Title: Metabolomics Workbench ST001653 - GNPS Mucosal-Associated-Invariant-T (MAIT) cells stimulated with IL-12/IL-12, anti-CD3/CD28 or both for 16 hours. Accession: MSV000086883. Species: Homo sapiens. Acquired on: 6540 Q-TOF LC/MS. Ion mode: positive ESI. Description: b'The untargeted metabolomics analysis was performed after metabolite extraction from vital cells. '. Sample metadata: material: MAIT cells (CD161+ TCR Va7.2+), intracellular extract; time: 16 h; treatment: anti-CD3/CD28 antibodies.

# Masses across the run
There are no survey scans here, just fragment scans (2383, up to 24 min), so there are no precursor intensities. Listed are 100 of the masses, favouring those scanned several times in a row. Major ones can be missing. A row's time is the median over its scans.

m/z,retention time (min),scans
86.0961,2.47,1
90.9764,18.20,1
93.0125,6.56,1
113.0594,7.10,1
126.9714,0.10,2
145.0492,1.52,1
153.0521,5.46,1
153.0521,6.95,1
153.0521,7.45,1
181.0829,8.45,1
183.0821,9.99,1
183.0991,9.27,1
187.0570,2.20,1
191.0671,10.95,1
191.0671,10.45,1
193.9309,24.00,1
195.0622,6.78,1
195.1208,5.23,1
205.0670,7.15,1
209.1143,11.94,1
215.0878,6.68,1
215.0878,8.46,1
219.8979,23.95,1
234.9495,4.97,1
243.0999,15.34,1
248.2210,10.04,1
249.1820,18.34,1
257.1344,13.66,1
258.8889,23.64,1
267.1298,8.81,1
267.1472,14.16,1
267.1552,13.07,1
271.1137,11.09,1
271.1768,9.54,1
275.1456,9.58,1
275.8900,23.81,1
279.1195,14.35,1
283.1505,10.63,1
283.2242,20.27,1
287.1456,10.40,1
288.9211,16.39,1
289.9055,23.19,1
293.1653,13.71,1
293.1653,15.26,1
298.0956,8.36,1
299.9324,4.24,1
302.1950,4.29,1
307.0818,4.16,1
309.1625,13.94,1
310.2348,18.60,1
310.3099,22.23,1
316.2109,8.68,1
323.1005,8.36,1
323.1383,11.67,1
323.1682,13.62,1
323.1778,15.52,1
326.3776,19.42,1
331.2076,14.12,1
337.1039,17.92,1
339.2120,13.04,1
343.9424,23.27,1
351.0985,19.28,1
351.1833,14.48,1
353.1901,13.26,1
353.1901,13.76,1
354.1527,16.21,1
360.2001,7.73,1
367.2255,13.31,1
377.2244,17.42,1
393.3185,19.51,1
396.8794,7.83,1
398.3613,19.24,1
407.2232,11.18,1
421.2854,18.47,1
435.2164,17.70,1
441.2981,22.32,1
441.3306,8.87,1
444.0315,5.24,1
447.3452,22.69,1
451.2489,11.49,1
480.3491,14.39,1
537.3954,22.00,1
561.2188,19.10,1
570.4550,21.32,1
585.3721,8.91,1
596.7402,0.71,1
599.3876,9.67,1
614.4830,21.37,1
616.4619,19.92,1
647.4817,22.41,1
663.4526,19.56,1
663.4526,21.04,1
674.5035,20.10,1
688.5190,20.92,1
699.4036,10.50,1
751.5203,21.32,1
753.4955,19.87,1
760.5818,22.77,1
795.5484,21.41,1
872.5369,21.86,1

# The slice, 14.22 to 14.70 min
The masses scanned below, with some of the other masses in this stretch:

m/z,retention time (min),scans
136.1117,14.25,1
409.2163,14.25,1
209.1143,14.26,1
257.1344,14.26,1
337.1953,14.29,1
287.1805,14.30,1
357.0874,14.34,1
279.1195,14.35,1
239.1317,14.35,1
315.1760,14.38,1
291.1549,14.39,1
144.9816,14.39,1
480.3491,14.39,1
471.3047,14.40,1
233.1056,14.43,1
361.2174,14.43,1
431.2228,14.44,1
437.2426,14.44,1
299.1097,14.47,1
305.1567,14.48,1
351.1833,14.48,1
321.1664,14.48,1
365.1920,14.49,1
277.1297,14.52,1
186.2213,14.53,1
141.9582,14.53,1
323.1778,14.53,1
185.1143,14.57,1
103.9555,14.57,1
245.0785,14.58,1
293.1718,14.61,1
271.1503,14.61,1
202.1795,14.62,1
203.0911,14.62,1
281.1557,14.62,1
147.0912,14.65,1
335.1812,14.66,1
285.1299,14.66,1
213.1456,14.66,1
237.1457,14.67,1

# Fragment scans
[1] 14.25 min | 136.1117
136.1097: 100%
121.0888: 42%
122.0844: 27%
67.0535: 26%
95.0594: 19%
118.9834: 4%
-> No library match. Formula: undetermined.

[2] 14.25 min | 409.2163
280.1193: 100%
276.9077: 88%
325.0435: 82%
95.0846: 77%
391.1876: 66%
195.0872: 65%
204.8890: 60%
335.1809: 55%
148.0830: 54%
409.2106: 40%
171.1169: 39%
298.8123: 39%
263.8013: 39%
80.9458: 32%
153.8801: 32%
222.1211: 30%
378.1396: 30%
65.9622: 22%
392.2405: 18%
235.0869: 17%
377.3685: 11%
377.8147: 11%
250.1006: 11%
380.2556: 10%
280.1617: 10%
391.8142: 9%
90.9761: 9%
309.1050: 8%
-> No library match. Formula: undetermined.

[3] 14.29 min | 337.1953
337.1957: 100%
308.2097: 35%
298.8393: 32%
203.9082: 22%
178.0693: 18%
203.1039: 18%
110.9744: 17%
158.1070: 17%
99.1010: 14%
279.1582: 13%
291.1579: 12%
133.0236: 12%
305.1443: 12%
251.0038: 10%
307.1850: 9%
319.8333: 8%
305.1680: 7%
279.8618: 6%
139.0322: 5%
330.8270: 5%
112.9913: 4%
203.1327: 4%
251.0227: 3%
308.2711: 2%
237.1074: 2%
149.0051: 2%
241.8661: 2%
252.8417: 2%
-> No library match. Formula: undetermined. Neutral losses: CH2O to 307.1850, CH4O to 305.1680.

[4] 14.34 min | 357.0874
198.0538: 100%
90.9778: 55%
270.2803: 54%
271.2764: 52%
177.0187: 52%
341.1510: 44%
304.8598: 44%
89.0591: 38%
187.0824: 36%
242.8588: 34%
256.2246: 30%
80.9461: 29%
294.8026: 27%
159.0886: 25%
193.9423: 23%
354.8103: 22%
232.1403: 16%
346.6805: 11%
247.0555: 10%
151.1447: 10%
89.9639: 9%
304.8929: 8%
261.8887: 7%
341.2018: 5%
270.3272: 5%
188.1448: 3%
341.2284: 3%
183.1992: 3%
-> Tentatively Penicillin G, CC1(C)SC2C(NC(=O)Cc3ccccc3)C(=O)N2C1C(=O)O or a related isomer (C16H18N2O4S, [M+Na]+). Some main peaks are unassigned, so the spectrum may be mixed.

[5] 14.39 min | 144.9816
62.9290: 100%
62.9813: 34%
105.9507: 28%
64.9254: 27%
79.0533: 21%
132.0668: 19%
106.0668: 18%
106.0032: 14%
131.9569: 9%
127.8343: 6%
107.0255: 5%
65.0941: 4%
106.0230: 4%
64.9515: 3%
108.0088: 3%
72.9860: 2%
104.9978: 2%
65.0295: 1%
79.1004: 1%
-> Reads as inorganic or metal-containing ion. Estimated probability 0.80.

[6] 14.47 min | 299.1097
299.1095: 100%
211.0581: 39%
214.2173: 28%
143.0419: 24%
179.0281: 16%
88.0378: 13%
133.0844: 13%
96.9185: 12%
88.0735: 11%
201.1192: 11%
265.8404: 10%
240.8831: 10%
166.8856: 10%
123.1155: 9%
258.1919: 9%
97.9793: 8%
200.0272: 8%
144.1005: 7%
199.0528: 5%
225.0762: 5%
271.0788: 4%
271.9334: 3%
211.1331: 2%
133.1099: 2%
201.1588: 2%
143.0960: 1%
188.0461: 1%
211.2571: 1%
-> Tentatively Triethyl citrate, CCOC(=O)CC(O)(CC(=O)OCC)C(=O)OCC (C12H20O7, [M+Na]+).

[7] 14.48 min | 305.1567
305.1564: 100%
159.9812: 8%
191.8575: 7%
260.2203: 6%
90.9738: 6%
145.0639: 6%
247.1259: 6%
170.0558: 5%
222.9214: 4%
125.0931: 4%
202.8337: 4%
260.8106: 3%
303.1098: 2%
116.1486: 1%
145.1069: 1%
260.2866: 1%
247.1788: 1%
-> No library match. Formula: undetermined. Neutral losses: C6H12O6 to 125.0931.

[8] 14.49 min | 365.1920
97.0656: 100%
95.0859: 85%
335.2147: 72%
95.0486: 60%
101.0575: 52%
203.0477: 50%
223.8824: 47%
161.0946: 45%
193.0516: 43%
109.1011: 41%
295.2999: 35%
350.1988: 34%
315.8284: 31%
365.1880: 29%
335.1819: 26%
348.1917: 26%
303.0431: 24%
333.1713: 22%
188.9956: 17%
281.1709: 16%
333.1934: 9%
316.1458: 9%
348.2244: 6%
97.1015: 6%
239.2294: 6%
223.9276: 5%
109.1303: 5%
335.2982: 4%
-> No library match. Formula: undetermined. Neutral losses: CH2O to 335.1819.

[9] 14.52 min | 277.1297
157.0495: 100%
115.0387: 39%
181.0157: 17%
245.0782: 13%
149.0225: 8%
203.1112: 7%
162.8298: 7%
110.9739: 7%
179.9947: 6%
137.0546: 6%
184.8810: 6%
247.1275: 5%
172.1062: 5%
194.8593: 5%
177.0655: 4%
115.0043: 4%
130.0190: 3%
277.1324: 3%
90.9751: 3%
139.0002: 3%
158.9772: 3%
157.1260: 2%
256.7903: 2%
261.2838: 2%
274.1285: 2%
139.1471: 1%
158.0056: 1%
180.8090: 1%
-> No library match. Candidate ion formulas, none certain: C13H17N4O3+ 0.23.

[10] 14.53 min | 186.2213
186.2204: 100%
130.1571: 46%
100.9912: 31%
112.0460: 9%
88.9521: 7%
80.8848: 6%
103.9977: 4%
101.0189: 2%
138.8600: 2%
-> Tentative composition C12H28N+.

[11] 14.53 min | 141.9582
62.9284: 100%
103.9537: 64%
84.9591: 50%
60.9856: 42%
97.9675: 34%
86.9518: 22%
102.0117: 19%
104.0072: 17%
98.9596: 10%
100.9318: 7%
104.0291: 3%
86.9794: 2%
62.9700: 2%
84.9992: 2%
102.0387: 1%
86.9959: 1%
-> Reads as inorganic or metal-containing ion. Estimated probability 0.80.

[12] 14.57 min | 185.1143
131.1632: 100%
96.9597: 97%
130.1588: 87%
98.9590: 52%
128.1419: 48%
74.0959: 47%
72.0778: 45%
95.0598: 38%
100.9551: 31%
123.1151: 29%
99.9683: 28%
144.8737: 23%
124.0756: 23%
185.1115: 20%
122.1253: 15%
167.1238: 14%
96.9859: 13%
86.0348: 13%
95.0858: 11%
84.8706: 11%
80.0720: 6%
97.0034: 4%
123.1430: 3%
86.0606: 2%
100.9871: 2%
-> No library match. Formula: undetermined.

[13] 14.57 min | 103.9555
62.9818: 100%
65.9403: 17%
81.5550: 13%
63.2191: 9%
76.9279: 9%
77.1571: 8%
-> Reads as inorganic or metal-containing ion. This scan alone may not settle the call. Estimated probability 0.78.

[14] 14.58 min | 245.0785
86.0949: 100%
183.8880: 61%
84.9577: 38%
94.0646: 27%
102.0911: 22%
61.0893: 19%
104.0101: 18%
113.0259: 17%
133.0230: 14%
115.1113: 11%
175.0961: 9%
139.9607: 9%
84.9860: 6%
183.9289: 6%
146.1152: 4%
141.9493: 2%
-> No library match. Formula: undetermined.

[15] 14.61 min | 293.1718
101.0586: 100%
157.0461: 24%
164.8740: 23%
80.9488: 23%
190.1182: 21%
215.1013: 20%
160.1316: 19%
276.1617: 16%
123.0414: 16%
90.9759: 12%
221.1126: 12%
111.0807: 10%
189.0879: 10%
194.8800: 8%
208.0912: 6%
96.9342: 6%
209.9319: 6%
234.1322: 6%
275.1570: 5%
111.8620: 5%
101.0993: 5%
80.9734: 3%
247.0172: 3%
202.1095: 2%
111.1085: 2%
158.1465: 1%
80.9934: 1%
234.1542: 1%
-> Tentative composition C15H26NaO4+. Estimated probability 0.60.
Peak formulas, by exact mass:
  189.0879: C10H14NaO2+
  157.0461: C5H10NaO4+
  123.0414: C5H8NaO2+
  111.0807: C7H11O+
  101.0586: C5H9O2+

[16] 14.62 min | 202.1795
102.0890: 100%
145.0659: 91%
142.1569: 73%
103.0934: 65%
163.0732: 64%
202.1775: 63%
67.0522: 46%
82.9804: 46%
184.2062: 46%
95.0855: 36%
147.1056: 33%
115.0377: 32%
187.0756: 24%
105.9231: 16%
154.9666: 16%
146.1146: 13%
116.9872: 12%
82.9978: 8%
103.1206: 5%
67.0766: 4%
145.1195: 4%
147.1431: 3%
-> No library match. Formula: undetermined. Neutral losses: C2H4O2 to 142.1569.

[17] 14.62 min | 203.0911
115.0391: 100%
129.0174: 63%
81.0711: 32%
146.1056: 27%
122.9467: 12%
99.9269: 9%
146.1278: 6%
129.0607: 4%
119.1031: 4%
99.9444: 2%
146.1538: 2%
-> Tentative composition C9H15O5+. Estimated probability 0.52.
Peak formulas, by exact mass:
  129.0174: C5H5O4+
  115.0391: C5H7O3+
Chance of each structure for C9H14O5 [M+H]+:
  diethyl 2-acetylpropanedioate, CCOC(=O)C(C(C)=O)C(=O)OCC 0.28
  none of these 0.72

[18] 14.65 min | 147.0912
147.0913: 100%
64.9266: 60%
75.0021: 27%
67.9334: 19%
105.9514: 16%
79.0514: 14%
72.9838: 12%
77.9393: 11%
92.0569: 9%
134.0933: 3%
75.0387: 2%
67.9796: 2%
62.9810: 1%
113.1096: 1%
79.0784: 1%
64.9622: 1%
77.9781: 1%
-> The ion is C9H11N2+. This scan alone may not settle the call. Some main peaks are unassigned, so the spectrum may be mixed.

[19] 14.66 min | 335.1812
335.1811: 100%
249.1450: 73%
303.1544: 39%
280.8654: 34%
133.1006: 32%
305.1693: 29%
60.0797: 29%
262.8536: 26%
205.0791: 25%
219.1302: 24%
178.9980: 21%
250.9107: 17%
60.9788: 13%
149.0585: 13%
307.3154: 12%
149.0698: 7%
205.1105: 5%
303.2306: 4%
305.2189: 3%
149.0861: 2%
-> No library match. Formula: undetermined. Neutral losses: CH2O to 305.1693, CH4O to 303.1544.

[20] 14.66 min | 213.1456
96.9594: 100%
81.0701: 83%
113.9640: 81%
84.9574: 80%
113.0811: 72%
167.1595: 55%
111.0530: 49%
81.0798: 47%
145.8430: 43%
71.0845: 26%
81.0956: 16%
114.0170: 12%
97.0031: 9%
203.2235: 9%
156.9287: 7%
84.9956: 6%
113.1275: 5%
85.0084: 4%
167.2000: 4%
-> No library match. Formula: undetermined.

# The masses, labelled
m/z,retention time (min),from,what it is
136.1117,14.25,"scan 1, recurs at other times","not assigned (perhaps background, or a peak's tail)"
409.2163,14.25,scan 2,not assigned
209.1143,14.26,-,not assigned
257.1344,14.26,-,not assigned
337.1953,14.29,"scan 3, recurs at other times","not assigned (perhaps background, or a peak's tail)"
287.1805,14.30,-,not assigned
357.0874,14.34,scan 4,"tentatively Penicillin G or an isomer, C16H18N2O4S [M+Na]+ (the spectrum may be mixed)"
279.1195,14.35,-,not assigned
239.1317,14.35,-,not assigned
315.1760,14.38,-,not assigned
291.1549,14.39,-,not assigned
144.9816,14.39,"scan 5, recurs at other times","probably an inorganic or metal-containing ion (perhaps background, or a peak's tail)"
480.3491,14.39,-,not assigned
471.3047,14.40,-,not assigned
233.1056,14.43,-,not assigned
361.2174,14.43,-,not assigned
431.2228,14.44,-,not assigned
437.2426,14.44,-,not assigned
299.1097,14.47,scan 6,"tentatively Triethyl citrate, C12H20O7 [M+Na]+, usually a lab contaminant"
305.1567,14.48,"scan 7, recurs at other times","not assigned (perhaps background, or a peak's tail)"
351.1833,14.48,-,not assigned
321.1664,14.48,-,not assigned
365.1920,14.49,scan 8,not assigned
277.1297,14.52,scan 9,not assigned
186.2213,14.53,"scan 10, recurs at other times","tentatively C12H28N+ (perhaps background, or a peak's tail)"
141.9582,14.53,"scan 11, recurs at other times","probably an inorganic or metal-containing ion (perhaps background, or a peak's tail)"
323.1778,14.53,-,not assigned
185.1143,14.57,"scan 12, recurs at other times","not assigned (perhaps background, or a peak's tail)"
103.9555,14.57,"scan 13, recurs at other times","probably an inorganic or metal-containing ion (perhaps background, or a peak's tail)"
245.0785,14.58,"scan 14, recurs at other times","not assigned (perhaps background, or a peak's tail)"
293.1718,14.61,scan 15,tentatively C15H26NaO4+
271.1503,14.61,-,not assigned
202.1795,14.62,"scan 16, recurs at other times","not assigned (perhaps background, or a peak's tail)"
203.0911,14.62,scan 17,tentatively C9H15O5+
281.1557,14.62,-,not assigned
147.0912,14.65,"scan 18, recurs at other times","probably C9H11N2+ (the spectrum may be mixed) (perhaps background, or a peak's tail)"
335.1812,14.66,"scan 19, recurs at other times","not assigned (perhaps background, or a peak's tail)"
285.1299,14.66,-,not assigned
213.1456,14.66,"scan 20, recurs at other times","not assigned (perhaps background, or a peak's tail)"
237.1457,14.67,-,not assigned